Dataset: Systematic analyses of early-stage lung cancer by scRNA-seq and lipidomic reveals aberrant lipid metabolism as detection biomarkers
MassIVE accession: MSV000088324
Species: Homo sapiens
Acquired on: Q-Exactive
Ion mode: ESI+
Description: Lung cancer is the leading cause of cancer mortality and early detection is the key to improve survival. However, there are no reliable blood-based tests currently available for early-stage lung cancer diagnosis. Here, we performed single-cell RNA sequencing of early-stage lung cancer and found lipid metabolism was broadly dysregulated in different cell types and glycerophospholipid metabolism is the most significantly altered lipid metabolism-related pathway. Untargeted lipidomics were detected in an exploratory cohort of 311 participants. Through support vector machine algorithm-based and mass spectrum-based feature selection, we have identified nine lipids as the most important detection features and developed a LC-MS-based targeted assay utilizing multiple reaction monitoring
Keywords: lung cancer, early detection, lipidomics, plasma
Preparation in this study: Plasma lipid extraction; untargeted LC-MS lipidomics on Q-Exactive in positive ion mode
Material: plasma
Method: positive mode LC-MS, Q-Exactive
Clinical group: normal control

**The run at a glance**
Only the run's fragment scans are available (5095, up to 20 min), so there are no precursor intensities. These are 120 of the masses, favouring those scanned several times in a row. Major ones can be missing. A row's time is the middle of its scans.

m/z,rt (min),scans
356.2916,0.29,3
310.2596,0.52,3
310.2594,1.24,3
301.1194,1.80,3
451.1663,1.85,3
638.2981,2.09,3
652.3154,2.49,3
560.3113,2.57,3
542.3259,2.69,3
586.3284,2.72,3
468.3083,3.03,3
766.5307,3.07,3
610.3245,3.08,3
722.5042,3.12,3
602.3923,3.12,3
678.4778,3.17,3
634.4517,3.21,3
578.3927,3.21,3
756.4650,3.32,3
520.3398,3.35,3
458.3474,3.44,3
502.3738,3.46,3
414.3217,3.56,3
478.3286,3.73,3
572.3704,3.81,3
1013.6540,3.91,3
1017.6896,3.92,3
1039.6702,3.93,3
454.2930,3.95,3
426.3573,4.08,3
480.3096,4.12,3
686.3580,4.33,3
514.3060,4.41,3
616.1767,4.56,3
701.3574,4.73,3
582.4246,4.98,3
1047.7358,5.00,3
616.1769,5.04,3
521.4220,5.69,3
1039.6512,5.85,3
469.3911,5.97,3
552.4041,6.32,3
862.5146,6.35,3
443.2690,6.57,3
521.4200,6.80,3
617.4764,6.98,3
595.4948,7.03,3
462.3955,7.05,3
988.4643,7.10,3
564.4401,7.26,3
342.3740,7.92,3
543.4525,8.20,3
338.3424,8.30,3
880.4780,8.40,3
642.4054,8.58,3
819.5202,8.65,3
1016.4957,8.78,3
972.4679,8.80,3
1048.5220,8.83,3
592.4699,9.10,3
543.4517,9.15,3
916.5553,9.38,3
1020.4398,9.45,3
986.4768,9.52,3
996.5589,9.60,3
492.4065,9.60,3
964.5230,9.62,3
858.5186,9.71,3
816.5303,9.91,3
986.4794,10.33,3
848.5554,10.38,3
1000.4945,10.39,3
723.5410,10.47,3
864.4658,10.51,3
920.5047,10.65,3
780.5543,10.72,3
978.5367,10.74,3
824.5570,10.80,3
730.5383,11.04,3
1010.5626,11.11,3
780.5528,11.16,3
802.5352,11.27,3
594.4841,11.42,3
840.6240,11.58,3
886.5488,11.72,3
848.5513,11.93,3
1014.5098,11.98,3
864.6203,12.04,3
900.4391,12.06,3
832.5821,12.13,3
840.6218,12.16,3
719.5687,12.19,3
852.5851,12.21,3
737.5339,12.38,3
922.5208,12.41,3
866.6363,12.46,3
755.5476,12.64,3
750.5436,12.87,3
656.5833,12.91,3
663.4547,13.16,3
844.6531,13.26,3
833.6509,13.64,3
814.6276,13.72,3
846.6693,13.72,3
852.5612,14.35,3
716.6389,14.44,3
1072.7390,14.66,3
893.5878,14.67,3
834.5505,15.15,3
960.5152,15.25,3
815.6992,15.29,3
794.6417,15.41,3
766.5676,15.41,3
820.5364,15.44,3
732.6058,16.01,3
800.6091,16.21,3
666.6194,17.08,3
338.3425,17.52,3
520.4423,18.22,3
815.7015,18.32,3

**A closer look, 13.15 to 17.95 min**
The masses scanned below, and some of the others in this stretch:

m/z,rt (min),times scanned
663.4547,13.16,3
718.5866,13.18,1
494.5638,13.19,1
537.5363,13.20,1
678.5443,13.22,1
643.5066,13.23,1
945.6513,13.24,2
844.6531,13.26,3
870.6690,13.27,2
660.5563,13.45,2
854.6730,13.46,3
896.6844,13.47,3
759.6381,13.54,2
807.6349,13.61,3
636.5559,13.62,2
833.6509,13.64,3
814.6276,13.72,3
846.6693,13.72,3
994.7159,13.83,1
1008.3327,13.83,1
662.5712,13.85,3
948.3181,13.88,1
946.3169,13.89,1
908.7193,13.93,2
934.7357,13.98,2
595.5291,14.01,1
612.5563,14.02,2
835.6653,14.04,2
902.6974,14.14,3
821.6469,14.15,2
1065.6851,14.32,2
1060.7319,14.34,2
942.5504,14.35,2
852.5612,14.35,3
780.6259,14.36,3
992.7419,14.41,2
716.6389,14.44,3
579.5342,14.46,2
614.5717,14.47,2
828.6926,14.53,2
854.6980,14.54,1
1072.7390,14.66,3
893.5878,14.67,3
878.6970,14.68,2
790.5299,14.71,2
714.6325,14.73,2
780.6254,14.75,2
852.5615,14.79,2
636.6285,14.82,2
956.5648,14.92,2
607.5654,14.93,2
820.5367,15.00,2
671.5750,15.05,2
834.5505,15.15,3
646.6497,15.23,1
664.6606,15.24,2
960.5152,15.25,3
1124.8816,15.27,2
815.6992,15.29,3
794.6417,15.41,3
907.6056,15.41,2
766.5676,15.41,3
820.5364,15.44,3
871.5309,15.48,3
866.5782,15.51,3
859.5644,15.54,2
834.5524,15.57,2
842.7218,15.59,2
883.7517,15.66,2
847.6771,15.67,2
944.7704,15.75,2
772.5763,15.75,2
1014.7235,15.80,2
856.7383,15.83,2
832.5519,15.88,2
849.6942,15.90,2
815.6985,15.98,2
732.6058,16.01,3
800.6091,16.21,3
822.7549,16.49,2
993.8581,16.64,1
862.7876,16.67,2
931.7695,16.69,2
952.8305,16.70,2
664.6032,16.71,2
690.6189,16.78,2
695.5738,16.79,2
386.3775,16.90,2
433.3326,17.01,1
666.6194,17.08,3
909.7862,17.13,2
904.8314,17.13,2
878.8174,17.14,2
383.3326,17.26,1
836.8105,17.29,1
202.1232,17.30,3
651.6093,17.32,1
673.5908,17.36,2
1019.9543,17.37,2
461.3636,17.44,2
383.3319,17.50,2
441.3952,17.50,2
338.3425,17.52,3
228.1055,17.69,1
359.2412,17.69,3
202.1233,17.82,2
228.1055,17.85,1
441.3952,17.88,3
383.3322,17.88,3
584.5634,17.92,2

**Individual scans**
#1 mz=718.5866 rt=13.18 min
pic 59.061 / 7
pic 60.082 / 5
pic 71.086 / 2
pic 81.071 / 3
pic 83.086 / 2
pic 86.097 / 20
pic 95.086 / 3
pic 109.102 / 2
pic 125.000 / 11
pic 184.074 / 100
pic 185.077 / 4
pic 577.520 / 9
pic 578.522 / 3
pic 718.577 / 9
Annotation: Fragments with one fitting formula: 86.097 C5H12N+, 59.061 C2H7N2+. Candidate ion formulas, none certain: C39H81N3O6P+, score 0.19.

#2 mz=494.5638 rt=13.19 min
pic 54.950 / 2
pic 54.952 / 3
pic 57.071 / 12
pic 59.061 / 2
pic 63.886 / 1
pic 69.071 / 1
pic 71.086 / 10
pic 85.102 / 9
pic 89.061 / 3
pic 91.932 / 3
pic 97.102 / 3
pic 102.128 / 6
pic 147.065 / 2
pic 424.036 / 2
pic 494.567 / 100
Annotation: Fragments with one fitting formula: 102.128 C6H16N+, 97.102 C7H13+, 89.061 C4H9O2+, 85.102 C6H13+, 71.086 C5H11+, 69.071 C5H9+, 59.061 C2H7N2+, 57.071 C4H9+. Commonly read as 89.061 (polyethylene glycol unit), though other structures fit. Candidate ion formulas, none certain: C34H72N+, score 0.46.

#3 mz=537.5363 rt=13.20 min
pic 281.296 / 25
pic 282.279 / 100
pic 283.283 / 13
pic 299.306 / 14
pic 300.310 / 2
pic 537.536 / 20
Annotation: Tentatively N-[2-(hexadecanoylamino)ethyl]hexadecanamide, CCCCCCCCCCCCCCCC(=O)NCCNC(=O)CCCCCCCCCCCCCCC or a related isomer (C34H68N2O2, [M+H]+). Likely class: Fatty Acyls.
Annotated peaks:
537.536 C34H69N2O2+ (precursor)
299.306 C18H39N2O+
282.279 C18H36NO+
281.296 C18H37N2+

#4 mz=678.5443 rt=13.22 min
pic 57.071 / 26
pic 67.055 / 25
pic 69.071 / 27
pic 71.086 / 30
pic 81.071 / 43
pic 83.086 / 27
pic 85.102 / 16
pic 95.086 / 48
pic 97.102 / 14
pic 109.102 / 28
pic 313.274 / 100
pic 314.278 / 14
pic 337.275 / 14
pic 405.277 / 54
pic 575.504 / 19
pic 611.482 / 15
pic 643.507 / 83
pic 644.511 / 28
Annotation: Precursor loses H2O + NH3 to 643.507. Candidate ion formulas, none certain: C37H77NO7P+, score 0.53. If right, neutral C37H76NO7P, [M+H]+. If C37H77NO7P+: fragments: 643.507 C37H72O6P+, 611.482 C36H68O5P+, 575.504 C37H67O4+, 405.277 C21H42O5P+, 337.275 C21H37O3+, 313.274 C19H37O3+, 109.102 C8H13+, 97.102 C7H13+, 95.086 C7H11+, 85.102 C6H13+, 83.086 C6H11+, 81.071 C6H9+, 71.086 C5H11+, 69.071 C5H9+, 67.055 C5H7+, 57.071 C4H9+.

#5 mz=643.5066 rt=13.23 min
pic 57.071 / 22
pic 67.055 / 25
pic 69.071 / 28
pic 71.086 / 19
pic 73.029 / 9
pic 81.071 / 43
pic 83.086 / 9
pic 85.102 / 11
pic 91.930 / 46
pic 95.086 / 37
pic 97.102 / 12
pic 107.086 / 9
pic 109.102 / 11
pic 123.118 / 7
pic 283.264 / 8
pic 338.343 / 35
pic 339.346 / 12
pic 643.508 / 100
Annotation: Fragments with one fitting formula: 123.118 C9H15+, 109.102 C8H13+, 107.086 C8H11+, 97.102 C7H13+, 95.086 C7H11+, 85.102 C6H13+, 83.086 C6H11+, 81.071 C6H9+, 73.029 C3H5O2+, 71.086 C5H11+, 69.071 C5H9+, 67.055 C5H7+, 57.071 C4H9+.

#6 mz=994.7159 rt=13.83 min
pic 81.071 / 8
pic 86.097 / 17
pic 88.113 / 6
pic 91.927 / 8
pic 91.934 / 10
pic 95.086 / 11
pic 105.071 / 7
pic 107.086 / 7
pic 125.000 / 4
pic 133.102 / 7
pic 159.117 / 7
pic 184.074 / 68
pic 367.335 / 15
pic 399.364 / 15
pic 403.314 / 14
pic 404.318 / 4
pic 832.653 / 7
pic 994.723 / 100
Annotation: Fragments with one fitting formula: 133.102 C10H13+, 107.086 C8H11+, 105.071 C8H9+, 95.086 C7H11+, 88.113 C5H14N+, 86.097 C5H12N+, 81.071 C6H9+.

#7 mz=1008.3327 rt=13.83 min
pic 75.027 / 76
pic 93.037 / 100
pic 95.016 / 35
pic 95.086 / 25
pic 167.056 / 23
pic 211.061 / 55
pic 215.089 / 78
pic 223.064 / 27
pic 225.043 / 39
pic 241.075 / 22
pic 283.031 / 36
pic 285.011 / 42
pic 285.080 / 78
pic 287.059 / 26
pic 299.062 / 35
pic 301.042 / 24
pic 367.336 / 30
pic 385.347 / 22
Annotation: Fragments with one fitting formula: 95.086 C7H11+.

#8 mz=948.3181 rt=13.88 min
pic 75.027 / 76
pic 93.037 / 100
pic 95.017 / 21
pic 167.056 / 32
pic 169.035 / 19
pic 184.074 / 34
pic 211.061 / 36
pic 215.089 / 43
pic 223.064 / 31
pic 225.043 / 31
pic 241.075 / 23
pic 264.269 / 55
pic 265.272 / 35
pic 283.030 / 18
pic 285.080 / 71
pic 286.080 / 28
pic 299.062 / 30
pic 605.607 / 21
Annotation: Unassigned.

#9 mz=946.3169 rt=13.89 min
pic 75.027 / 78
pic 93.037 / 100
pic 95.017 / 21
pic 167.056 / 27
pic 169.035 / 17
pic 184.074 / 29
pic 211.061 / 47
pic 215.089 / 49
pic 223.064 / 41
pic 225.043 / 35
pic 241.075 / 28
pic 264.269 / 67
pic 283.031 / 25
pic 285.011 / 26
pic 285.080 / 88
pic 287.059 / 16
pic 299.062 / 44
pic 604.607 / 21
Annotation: Ion formula probably C41H56NO24+.
Annotated peaks:
299.062 C9H15O11+
285.080 C19H11NO2+•
285.011 C7H9O12+
283.031 C8H11O11+
264.269 C18H34N+
241.075 C14H11NO3+•
225.043 C13H7NO3+•
223.064 C14H9NO2+•
211.061 C10H11O5+
169.035 C4H9O7+
167.056 C5H11O6+

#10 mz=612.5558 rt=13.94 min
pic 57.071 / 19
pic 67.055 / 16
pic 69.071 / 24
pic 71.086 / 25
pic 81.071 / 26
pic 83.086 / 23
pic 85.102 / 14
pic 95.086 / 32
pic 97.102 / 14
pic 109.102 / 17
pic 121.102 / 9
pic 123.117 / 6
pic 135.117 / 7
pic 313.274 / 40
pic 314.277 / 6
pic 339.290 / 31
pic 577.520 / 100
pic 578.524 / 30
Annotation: diacylglycerol; DG 16:0_18:1; C37H70O5; [M+NH4]+.
Annotated peaks:
577.520 C37H69O4+ (H2O + NH3 lost)
339.290 C21H39O3+
313.274 C19H37O3+
135.117 C10H15+
123.117 C9H15+
121.102 C9H13+
109.102 C8H13+
97.102 C7H13+
95.086 C7H11+
85.102 C6H13+
83.086 C6H11+
81.071 C6H9+
71.086 C5H11+
69.071 C5H9+
67.055 C5H7+
57.071 C4H9+

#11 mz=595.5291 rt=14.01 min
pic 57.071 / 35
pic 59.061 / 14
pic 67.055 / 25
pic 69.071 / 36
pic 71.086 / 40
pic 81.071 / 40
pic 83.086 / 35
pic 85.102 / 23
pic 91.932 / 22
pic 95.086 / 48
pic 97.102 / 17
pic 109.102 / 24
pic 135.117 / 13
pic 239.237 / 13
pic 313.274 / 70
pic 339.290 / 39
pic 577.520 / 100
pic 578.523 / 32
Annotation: Comes out with scan 10, and together they fit one molecule, C37H70O5, as [M+NH4]+ there and [M+H]+ here. So this ion is probably C37H71O5+.
Annotated peaks:
577.520 C37H69O4+ (H2O lost)
339.290 C21H39O3+
313.274 C19H37O3+
239.237 C16H31O+
135.117 C10H15+
109.102 C8H13+
97.102 C7H13+
95.086 C7H11+
85.102 C6H13+
83.086 C6H11+
81.071 C6H9+
71.086 C5H11+
69.071 C5H9+
67.055 C5H7+
57.071 C4H9+

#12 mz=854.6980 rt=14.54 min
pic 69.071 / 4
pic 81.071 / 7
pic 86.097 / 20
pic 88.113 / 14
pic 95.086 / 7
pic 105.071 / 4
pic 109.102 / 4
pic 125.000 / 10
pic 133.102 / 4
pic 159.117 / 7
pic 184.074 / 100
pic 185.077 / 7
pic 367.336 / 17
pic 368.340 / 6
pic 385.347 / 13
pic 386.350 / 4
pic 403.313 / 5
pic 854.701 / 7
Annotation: ether phosphatidylcholine; PC O-42:3; C50H96NO7P; [M+H]+. Only the total of carbons and double bonds is known.
Annotated peaks:
854.701 C50H97NO7P+ (precursor)
385.347 C27H45O+
367.336 C27H43+
159.117 C12H15+
125.000 C2H6O4P+
109.102 C8H13+
95.086 C7H11+
88.113 C5H14N+
86.097 C5H12N+
81.071 C6H9+
69.071 C5H9+

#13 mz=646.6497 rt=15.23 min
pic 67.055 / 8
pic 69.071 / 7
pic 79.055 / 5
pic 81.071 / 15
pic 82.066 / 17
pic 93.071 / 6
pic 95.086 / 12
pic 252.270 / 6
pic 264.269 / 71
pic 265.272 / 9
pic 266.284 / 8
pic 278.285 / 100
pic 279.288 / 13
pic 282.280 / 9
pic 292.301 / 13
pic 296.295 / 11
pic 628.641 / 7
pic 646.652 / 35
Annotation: ceramide; Cer 43:1;O2; C43H85NO3; [M+H-H2O]+.
Annotated peaks:
646.652 C43H84NO2+ (precursor)
628.641 C43H82NO+ (H2O lost)
296.295 C19H38NO+
292.301 C20H38N+
282.280 C18H36NO+
278.285 C19H36N+
266.284 C18H36N+
264.269 C18H34N+
252.270 C17H34N+
95.086 C7H11+
93.071 C7H9+
82.066 C5H8N+
81.071 C6H9+
79.055 C6H7+
69.071 C5H9+
67.055 C5H7+

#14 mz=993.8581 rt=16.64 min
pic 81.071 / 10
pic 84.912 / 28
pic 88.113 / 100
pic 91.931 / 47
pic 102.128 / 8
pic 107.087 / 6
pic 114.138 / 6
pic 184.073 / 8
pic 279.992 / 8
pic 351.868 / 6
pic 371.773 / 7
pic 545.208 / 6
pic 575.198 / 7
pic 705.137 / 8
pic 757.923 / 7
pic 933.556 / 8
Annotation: The ion is C63H113N2O6+. This ion alone may not settle the call.
Annotated peaks:
107.087 C8H11+
102.128 C6H16N+
88.113 C5H14N+
81.071 C6H9+

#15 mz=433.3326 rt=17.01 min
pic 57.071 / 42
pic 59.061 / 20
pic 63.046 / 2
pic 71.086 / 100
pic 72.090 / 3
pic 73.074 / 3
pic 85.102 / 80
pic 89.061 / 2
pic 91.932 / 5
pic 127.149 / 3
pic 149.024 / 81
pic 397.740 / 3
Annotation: C27H45O4+; most likely C27H44O4 as [M+H]+. No structure assigned. Likely class: Benzene and substituted derivatives.
Annotated peaks:
149.024 C8H5O3+
85.102 C6H13+
71.086 C5H11+
57.071 C4H9+
Candidates for C27H44O4 [M+H]+, with the chance of each:
CC(C)CCCCCCCOC(=O)c1ccccc1C(=O)OCCCCCCC(C)C (14%)
2-O-decyl 1-O-nonyl benzene-1,2-dicarboxylate, CCCCCCCCCCOC(=O)c1ccccc1C(=O)OCCCCCCCCC (9%)
other (77%)

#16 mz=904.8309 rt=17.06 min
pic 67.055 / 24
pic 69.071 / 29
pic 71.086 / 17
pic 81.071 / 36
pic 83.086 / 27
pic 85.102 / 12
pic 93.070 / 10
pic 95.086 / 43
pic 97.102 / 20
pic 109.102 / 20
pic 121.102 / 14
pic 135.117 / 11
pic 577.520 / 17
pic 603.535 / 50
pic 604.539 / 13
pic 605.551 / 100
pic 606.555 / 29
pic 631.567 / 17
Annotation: Lipid: TG 54:2 (C57H106O6, [M+NH4]+).
Annotated peaks:
631.567 C41H75O4+
605.551 C39H73O4+
603.535 C39H71O4+
577.520 C37H69O4+
135.117 C10H15+
121.102 C9H13+
109.102 C8H13+
97.102 C7H13+
95.086 C7H11+
93.070 C7H9+
85.102 C6H13+
83.086 C6H11+
81.071 C6H9+
71.086 C5H11+
69.071 C5H9+
67.055 C5H7+

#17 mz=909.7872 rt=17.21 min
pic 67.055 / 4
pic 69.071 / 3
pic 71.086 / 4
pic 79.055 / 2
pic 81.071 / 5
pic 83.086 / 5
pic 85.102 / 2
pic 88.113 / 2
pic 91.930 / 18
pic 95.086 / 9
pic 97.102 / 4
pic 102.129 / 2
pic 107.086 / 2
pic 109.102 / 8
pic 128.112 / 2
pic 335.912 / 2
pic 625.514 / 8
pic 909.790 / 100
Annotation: Appears at about the same time as scan 16, and together they fit one molecule, C57H106O6, as [M+NH4]+ there and [M+Na]+ here. That would make the ion C57H106NaO6+.
Annotated peaks:
909.790 C57H106NaO6+ (precursor)
109.102 C8H13+
107.086 C8H11+
97.102 C7H13+
95.086 C7H11+
85.102 C6H13+
83.086 C6H11+
81.071 C6H9+
79.055 C6H7+
71.086 C5H11+
69.071 C5H9+
67.055 C5H7+

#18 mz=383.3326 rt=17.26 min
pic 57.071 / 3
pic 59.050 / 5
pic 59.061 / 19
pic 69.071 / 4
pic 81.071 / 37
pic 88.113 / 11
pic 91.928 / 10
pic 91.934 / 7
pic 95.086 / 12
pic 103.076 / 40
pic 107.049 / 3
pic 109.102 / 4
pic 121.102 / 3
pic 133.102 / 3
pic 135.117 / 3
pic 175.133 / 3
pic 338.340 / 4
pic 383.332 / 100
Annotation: Ion formula probably C27H43O+. A better scan would help confirm this.

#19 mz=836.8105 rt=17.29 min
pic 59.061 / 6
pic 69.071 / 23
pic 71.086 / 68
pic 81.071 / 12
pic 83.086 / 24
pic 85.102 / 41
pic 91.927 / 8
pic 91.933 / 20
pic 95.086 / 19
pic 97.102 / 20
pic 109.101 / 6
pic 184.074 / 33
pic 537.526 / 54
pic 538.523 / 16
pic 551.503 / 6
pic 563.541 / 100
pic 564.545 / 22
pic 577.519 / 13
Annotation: Tentative: TG O-50:1 (C53H102O5, [M+NH4]+). Compound class: ether triacylglycerol.
Annotated peaks:
563.541 C37H71O3+
551.503 C35H67O4+
537.526 C35H69O3+
109.101 C8H13+
97.102 C7H13+
95.086 C7H11+
85.102 C6H13+
83.086 C6H11+
81.071 C6H9+
71.086 C5H11+

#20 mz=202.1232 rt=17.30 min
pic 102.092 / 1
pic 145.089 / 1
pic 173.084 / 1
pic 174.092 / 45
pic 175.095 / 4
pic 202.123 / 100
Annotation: [M+H]+ of C13H15NO; best candidate, uncertain: 6-ethoxy-2,4-dimethylquinoline, CCOc1ccc2nc(C)cc(C)c2c1. Likely class: Quinolines and derivatives.
Annotated peaks:
202.123 C13H16NO+ (precursor)
174.092 C11H12NO+ (C2H4 lost)
Candidates for C13H15NO [M+H]+, with the chance of each:
6-ethoxy-2,4-dimethylquinoline, CCOc1ccc2nc(C)cc(C)c2c1 (67%)
other (33%)

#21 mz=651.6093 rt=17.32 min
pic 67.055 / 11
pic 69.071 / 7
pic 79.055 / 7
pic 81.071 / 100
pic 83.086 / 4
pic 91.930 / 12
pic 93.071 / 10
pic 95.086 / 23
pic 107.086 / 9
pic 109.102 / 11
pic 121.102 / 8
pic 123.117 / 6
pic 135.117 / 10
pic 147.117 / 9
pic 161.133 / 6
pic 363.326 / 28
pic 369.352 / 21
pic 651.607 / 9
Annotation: A weak lead: CE 18:1, C45H78O2, [M+H]+.
Annotated peaks:
651.607 C45H79O2+ (precursor)
369.352 C27H45+
363.326 C24H43O2+
161.133 C12H17+
147.117 C11H15+
135.117 C10H15+
123.117 C9H15+
121.102 C9H13+
109.102 C8H13+
107.086 C8H11+
95.086 C7H11+
93.071 C7H9+
81.071 C6H9+
79.055 C6H7+
69.071 C5H9+
67.055 C5H7+

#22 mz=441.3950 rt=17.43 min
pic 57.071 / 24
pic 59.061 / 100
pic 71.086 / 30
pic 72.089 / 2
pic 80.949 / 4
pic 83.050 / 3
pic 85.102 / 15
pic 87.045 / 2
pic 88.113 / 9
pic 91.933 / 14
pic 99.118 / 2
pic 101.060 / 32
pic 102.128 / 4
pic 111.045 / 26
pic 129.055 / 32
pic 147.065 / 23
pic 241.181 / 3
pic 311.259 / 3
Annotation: C27H53O4+; most likely C27H52O4 as [M+H]+. No structure assigned. Likely class: Fatty Acyls.
Annotated peaks:
147.065 C6H11O4+
129.055 C6H9O3+
111.045 C6H7O2+
101.060 C5H9O2+
85.102 C6H13+
71.086 C5H11+
57.071 C4H9+
Candidates for C27H52O4 [M+H]+, with the chance of each:
CCCCCCCCCCCCCOC(=O)CCCCC(=O)OCCCCCCCC (in silico) (14%)
other (86%)

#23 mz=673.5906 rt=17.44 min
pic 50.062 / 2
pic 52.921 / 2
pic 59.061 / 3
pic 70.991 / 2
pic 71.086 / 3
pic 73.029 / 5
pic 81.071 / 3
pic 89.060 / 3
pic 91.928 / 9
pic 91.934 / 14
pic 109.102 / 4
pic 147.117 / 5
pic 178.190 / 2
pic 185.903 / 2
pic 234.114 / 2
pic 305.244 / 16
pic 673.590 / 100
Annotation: Comes out with scan 21, and the two masses fit one molecule, C45H78O2, as [M+H]+ there and [M+Na]+ here. Without that clue: Ion formula probably C47H77O2+. A better scan would help confirm this.

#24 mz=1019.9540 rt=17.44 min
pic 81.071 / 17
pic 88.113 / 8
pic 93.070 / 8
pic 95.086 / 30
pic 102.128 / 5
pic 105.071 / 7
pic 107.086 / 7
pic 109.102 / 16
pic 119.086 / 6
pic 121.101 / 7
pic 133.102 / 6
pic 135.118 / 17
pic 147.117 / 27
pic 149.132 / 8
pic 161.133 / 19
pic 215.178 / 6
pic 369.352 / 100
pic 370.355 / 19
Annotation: Tentatively CC(C)CCCC(C)C1CCC2C3CC=C4CC(CCCCCCCCC=CCCCCCCCC(=O)OC5CCC6(C)C(=CCC7C6CCC6(C)C(C(C)CCCC(C)C)CCC76)C5)CCC4(C)C3CCC12C or a related isomer (C72H122O2, [M+H]+). A better scan would help confirm this.
Annotated peaks:
369.352 C27H45+
161.133 C12H17+
149.132 C11H17+
147.117 C11H15+
135.118 C10H15+
133.102 C10H13+
121.101 C9H13+
119.086 C9H11+
109.102 C8H13+
107.086 C8H11+
105.071 C8H9+
95.086 C7H11+
93.070 C7H9+
81.071 C6H9+

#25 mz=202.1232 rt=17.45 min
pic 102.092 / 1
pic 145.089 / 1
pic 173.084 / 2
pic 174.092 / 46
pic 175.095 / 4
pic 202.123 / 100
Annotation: [M+H]+ of C13H15NO; best candidate, uncertain: 6-ethoxy-2,4-dimethylquinoline, CCOc1ccc2nc(C)cc(C)c2c1. Likely class: Quinolines and derivatives.
Annotated peaks:
202.123 C13H16NO+ (precursor)
174.092 C11H12NO+ (C2H4 lost)
Candidates for C13H15NO [M+H]+, with the chance of each:
6-ethoxy-2,4-dimethylquinoline, CCOc1ccc2nc(C)cc(C)c2c1 (67%)
other (33%)

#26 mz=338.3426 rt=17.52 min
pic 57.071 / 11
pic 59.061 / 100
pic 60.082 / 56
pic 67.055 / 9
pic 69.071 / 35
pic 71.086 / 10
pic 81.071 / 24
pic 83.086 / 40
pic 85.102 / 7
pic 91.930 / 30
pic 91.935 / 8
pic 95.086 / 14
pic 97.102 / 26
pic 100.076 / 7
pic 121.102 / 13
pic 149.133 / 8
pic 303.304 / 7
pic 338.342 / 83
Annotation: C22H44NO+; most likely C22H43NO as [M+H]+. No structure assigned.
Annotated peaks:
338.342 C22H44NO+ (precursor)
149.133 C11H17+
121.102 C9H13+
100.076 C5H10NO+
97.102 C7H13+
95.086 C7H11+
85.102 C6H13+
83.086 C6H11+
81.071 C6H9+
71.086 C5H11+
69.071 C5H9+
67.055 C5H7+
60.082 C3H10N+
57.071 C4H9+

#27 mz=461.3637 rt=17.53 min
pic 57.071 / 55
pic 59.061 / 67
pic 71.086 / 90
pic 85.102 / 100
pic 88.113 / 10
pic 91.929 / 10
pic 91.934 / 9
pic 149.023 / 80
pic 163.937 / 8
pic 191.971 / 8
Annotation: Tentatively CC(C)CCCCCCCCOC(=O)c1ccccc1C(=O)OCCCCCCCC(C)C or a related isomer (C29H48O4, [M+H]+). Likely class: Benzene and substituted derivatives.
Annotated peaks:
149.023 C8H5O3+
85.102 C6H13+
71.086 C5H11+
57.071 C4H9+
Candidates for C29H48O4 [M+H]+, with the chance of each:
CC(C)CCCCCCCCOC(=O)c1ccccc1C(=O)OCCCCCCCC(C)C (8%)
1-O-decyl 2-O-undecyl benzene-1,2-dicarboxylate, CCCCCCCCCCCOC(=O)c1ccccc1C(=O)OCCCCCCCCCC (8%)
CC(C)CCCCCCCCCCOC(=O)c1ccccc1C(=O)OCCCCCC(C)C (5%)
1-O-decyl 2-O-(9-methyldecyl) benzene-1,2-dicarboxylate, CCCCCCCCCCOC(=O)c1ccccc1C(=O)OCCCCCCCCC(C)C (4%)
2-O-(8-methylnonyl) 1-O-undecyl benzene-1,2-dicarboxylate, CCCCCCCCCCCOC(=O)c1ccccc1C(=O)OCCCCCCCC(C)C (3%)
other (72%)

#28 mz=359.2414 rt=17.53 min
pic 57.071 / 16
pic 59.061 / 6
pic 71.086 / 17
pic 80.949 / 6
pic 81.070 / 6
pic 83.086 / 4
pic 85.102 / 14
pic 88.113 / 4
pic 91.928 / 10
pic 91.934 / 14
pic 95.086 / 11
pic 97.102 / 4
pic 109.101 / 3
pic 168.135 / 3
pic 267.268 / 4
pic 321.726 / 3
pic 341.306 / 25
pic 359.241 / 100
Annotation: The ion is C17H36NaO6+. This ion alone may not settle the call.

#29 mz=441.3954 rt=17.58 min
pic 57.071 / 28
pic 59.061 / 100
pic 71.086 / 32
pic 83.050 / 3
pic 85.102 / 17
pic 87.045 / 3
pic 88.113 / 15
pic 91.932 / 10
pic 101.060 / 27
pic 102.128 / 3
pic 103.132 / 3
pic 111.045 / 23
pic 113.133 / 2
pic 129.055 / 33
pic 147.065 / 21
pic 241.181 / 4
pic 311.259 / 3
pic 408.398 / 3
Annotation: C27H53O4+; most likely C27H52O4 as [M+H]+. No structure assigned. Likely class: Fatty Acyls.
Annotated peaks:
241.181 C14H25O3+
147.065 C6H11O4+
129.055 C6H9O3+
111.045 C6H7O2+
101.060 C5H9O2+
85.102 C6H13+
71.086 C5H11+
57.071 C4H9+
Candidates for C27H52O4 [M+H]+, with the chance of each:
CCCCCCCCCCCCCOC(=O)CCCCC(=O)OCCCCCCCC (in silico) (14%)
other (86%)

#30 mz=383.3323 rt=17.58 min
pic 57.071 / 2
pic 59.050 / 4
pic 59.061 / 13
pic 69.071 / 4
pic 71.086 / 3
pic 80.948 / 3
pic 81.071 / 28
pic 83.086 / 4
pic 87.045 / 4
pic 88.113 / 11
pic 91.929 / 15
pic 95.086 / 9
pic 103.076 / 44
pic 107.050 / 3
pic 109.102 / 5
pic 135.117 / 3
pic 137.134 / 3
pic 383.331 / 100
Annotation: Ion formula probably C27H43O+. A better scan would help confirm this.

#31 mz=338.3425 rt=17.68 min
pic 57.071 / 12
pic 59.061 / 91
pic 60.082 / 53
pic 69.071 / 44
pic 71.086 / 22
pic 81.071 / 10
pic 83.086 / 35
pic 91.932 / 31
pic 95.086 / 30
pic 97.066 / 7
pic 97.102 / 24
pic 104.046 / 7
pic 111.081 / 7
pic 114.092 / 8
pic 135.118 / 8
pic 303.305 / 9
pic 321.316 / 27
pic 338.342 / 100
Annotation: C22H44NO+; most likely C22H43NO as [M+H]+. No structure assigned.
Annotated peaks:
338.342 C22H44NO+ (precursor)
321.316 C22H41O+ (NH3 lost)
303.305 C22H39+ (H2O + NH3 lost)
135.118 C10H15+
114.092 C6H12NO+
111.081 C7H11O+
97.102 C7H13+
97.066 C6H9O+
95.086 C7H11+
83.086 C6H11+
81.071 C6H9+
71.086 C5H11+
69.071 C5H9+
60.082 C3H10N+
57.071 C4H9+

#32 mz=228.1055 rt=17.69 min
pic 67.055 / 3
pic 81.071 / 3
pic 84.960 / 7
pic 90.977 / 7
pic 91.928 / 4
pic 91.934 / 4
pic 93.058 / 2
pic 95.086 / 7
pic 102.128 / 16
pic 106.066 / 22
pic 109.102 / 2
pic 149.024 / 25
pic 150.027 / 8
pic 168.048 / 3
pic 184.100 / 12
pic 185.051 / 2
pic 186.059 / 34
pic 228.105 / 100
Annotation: Ion formula probably C11H18NO2S+. This spectrum alone may not be enough to confirm it.

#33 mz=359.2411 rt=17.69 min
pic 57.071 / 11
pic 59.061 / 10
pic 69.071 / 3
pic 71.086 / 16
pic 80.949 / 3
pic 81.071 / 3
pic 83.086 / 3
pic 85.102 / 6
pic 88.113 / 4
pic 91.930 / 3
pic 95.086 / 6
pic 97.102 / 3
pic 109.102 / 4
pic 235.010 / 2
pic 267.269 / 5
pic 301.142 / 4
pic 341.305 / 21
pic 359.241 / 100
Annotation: C17H36NaO6+; most likely C17H36O6 as [M+Na]+. No structure assigned. Likely class: Organooxygen compounds. This ion alone may not settle the call.
Annotated peaks:
359.241 C17H36NaO6+ (precursor)
109.102 C8H13+
97.102 C7H13+
95.086 C7H11+
85.102 C6H13+
83.086 C6H11+
81.071 C6H9+
71.086 C5H11+
69.071 C5H9+
57.071 C4H9+

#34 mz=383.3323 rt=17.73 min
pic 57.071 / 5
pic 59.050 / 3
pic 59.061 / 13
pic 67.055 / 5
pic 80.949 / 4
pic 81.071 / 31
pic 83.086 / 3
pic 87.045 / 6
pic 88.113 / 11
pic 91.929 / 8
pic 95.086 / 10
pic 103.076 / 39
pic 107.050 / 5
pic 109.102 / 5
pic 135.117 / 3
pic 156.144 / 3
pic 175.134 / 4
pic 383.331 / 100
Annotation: Ion formula probably C27H43O+. This spectrum alone may not be enough to confirm it.

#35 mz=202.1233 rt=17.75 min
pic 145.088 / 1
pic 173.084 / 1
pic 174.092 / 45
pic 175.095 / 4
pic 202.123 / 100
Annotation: [M+H]+ of C13H15NO; best candidate, uncertain: 6-ethoxy-2,4-dimethylquinoline, CCOc1ccc2nc(C)cc(C)c2c1. Likely class: Quinolines and derivatives.
Annotated peaks:
202.123 C13H16NO+ (precursor)
174.092 C11H12NO+ (C2H4 lost)
Candidates for C13H15NO [M+H]+, with the chance of each:
6-ethoxy-2,4-dimethylquinoline, CCOc1ccc2nc(C)cc(C)c2c1 (67%)
other (33%)

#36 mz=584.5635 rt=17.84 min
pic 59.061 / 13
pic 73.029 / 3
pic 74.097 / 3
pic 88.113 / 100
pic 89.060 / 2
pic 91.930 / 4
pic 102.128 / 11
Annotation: Fragments with one fitting formula: 102.128 C6H16N+, 88.113 C5H14N+. Candidate ion formulas, none certain: C36H74NO4+, score 0.62.

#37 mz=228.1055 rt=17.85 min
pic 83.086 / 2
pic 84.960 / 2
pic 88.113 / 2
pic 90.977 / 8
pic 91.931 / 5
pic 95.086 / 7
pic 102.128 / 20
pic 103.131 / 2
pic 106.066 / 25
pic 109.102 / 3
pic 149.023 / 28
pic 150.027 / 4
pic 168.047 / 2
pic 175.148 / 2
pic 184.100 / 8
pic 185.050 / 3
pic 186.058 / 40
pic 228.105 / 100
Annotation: Ion formula probably C11H18NO2S+. This spectrum alone may not be enough to confirm it.
Annotated peaks:
228.105 C11H18NO2S+ (precursor)
186.058 C8H12NO2S+ (C3H6 lost)
168.047 C8H10NOS+ (C3H8O lost)
109.102 C8H13+
106.066 C7H8N+
95.086 C7H11+
88.113 C5H14N+
83.086 C6H11+

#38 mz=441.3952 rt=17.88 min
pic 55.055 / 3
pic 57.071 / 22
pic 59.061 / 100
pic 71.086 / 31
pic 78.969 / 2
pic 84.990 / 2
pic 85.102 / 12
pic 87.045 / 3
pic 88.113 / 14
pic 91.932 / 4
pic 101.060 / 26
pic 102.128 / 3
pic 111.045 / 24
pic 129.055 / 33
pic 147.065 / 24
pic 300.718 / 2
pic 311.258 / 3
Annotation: C27H53O4+; most likely C27H52O4 as [M+H]+. No structure assigned. Likely class: Fatty Acyls.
Annotated peaks:
147.065 C6H11O4+
129.055 C6H9O3+
111.045 C6H7O2+
101.060 C5H9O2+
85.102 C6H13+
71.086 C5H11+
57.071 C4H9+
Candidates for C27H52O4 [M+H]+, with the chance of each:
CCCCCCCCCCCCCOC(=O)CCCCC(=O)OCCCCCCCC (in silico) (14%)
other (86%)

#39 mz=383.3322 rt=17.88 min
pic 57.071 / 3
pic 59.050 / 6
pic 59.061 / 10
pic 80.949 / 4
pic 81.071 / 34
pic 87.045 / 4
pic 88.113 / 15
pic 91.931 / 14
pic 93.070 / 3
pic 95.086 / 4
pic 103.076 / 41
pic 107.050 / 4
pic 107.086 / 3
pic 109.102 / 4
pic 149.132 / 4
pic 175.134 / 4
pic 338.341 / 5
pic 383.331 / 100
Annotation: Fragments with one fitting formula: 109.102 C8H13+, 107.086 C8H11+, 95.086 C7H11+, 93.070 C7H9+, 88.113 C5H14N+, 87.045 C4H7O2+, 81.071 C6H9+, 59.061 C2H7N2+, 59.050 C3H7O+, 57.071 C4H9+.

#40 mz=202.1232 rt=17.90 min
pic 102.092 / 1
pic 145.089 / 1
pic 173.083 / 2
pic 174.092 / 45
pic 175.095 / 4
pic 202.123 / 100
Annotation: [M+H]+ of C13H15NO; best candidate, uncertain: 6-ethoxy-2,4-dimethylquinoline, CCOc1ccc2nc(C)cc(C)c2c1. Likely class: Quinolines and derivatives.
Annotated peaks:
202.123 C13H16NO+ (precursor)
174.092 C11H12NO+ (C2H4 lost)
Candidates for C13H15NO [M+H]+, with the chance of each:
6-ethoxy-2,4-dimethylquinoline, CCOc1ccc2nc(C)cc(C)c2c1 (67%)
other (33%)

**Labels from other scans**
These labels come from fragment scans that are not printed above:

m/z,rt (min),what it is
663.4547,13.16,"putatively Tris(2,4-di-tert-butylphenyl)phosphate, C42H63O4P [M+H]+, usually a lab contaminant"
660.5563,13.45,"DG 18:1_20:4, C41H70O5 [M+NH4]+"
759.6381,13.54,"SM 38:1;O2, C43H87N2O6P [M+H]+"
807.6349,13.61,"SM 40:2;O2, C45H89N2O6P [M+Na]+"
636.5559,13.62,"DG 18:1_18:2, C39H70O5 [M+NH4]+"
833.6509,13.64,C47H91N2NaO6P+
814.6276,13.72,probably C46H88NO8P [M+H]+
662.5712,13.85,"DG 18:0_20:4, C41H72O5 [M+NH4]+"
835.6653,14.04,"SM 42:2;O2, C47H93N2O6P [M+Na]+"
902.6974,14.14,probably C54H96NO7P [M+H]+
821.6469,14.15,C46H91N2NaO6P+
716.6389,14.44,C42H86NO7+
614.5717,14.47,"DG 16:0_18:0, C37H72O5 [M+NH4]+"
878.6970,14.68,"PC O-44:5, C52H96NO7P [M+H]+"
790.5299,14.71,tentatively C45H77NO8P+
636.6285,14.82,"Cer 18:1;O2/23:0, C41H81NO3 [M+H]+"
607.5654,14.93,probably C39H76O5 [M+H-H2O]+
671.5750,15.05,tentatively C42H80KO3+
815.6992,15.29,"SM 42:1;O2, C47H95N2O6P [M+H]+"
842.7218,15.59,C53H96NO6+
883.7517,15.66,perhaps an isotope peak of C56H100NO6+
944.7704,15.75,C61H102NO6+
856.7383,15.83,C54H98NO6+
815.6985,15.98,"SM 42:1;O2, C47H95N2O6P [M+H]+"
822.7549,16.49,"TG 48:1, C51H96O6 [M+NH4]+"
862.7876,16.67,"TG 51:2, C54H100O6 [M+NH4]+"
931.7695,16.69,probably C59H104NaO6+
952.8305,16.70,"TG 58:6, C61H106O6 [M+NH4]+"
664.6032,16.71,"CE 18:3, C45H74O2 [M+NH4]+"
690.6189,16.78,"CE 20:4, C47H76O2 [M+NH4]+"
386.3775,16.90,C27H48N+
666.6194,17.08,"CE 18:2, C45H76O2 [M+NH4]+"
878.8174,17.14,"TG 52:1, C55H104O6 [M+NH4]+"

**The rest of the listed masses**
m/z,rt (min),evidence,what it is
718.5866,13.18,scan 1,not assigned
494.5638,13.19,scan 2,not assigned
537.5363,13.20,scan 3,"tentatively N-[2-(hexadecanoylamino)ethyl]hexadecanamide or an isomer, C34H68N2O2 [M+H]+, usually a lab contaminant"
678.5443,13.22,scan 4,not assigned
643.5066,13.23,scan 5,not assigned
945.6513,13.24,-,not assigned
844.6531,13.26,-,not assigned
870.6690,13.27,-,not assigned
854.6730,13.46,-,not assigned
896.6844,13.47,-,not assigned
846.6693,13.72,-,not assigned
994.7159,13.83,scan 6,not assigned
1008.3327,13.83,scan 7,not assigned
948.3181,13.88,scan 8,not assigned
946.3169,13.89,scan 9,tentatively C41H56NO24+
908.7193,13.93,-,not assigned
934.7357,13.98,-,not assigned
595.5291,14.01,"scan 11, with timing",probably [M+H]+ of the molecule that gives 612.5563 (DG 16:0_18:1)
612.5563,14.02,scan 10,"DG 16:0_18:1, C37H70O5 [M+NH4]+"
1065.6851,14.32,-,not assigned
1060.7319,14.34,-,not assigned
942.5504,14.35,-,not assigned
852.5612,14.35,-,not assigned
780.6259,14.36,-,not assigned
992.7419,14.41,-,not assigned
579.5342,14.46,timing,probably [M+H-H2O]+ of the molecule that gives 614.5717 (DG 16:0_18:0)
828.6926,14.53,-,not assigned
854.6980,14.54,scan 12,"PC O-42:3, C50H96NO7P [M+H]+"
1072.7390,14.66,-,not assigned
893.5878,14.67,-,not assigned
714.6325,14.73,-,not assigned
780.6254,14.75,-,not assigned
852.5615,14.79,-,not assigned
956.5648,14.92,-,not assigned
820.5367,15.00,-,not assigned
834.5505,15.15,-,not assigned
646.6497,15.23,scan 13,"Cer 43:1;O2, C43H85NO3 [M+H-H2O]+"
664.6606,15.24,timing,probably [M+H]+ of the molecule that gives 646.6497 (Cer 43:1;O2)
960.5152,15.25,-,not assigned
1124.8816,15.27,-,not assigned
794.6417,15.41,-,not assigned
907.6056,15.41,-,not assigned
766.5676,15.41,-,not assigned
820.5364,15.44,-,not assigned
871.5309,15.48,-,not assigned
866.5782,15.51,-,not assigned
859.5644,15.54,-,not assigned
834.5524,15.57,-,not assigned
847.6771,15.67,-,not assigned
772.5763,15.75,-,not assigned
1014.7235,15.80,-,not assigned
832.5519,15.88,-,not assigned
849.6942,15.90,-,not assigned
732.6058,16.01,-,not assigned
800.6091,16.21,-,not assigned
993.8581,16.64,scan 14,probably C63H113N2O6+
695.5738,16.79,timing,probably [M+Na]+ of the molecule that gives 690.6189 (CE 20:4)
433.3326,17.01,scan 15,probably C27H44O4 [M+H]+
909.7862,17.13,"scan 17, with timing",probably [M+Na]+ of the molecule that gives 904.8314 (TG 54:2)
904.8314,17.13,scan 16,"TG 54:2, C57H106O6 [M+NH4]+"
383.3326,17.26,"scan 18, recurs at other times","tentatively C27H43O+ (perhaps background, or a peak's tail)"
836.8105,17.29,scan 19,"tentatively TG O-50:1 or an isomer, C53H102O5 [M+NH4]+"
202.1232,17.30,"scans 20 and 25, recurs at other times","tentatively 6-ethoxy-2,4-dimethylquinoline, C13H15NO [M+H]+ (perhaps background, or a peak's tail)"
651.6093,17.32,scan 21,"tentatively CE 18:1, C45H78O2 [M+H]+"
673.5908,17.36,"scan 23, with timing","tentatively C47H77O2+, though it may just be [M+Na]+ of the molecule that gives 651.6093 (tentatively CE 18:1)"
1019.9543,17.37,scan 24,"tentatively CC(C)CCCC(C)C1CCC2C3CC=C4CC(CCCCCCCCC=CCCCCCCCC(=O)OC5CCC6(C)C(=CCC7C6CCC6(C)C(C(C)CCCC(C)C)CCC76)C5)CCC4(C)C3CCC12C or an isomer, C72H122O2 [M+H]+"
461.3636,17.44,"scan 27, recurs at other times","tentatively CC(C)CCCCCCCCOC(=O)c1ccccc1C(=O)OCCCCCCCC(C)C or an isomer, C29H48O4 [M+H]+, usually a lab contaminant (perhaps background, or a peak's tail)"
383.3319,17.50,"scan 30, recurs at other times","tentatively C27H43O+ (perhaps background, or a peak's tail)"
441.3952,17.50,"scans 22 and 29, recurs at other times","probably C27H52O4 [M+H]+ (perhaps background, or a peak's tail)"
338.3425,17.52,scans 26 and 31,probably C22H43NO [M+H]+
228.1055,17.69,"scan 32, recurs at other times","tentatively C11H18NO2S+ (perhaps background, or a peak's tail)"
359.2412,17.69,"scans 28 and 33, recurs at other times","probably C17H36O6 [M+Na]+ (perhaps background, or a peak's tail)"
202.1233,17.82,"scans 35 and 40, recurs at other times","tentatively 6-ethoxy-2,4-dimethylquinoline, C13H15NO [M+H]+ (perhaps background, or a peak's tail)"
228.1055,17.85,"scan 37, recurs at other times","tentatively C11H18NO2S+ (perhaps background, or a peak's tail)"
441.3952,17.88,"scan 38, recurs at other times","probably C27H52O4 [M+H]+ (perhaps background, or a peak's tail)"
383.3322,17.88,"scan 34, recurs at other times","tentatively C27H43O+ (perhaps background, or a peak's tail)"
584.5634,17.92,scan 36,not assigned

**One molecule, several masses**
- At 14.02 min, 2 masses probably come from one molecule, DG 16:0_18:1 (C37H70O5): 612.5563 [M+NH4]+ and 595.5291 [M+H]+.
- At 14.47 min, 2 masses probably come from one molecule, DG 16:0_18:0 (C37H72O5): 614.5717 [M+NH4]+ and 579.5342 [M+H-H2O]+.
- At 15.23 min, 2 masses probably come from one molecule, Cer 43:1;O2 (C43H85NO3): 646.6497 [M+H-H2O]+ and 664.6606 [M+H]+.
- At 16.78 min, 2 masses probably come from one molecule, CE 20:4 (C47H76O2): 690.6189 [M+NH4]+ and 695.5738 [M+Na]+.
- At 17.13 min, 2 masses probably come from one molecule, TG 54:2 (C57H106O6): 904.8314 [M+NH4]+ and 909.7862 [M+Na]+.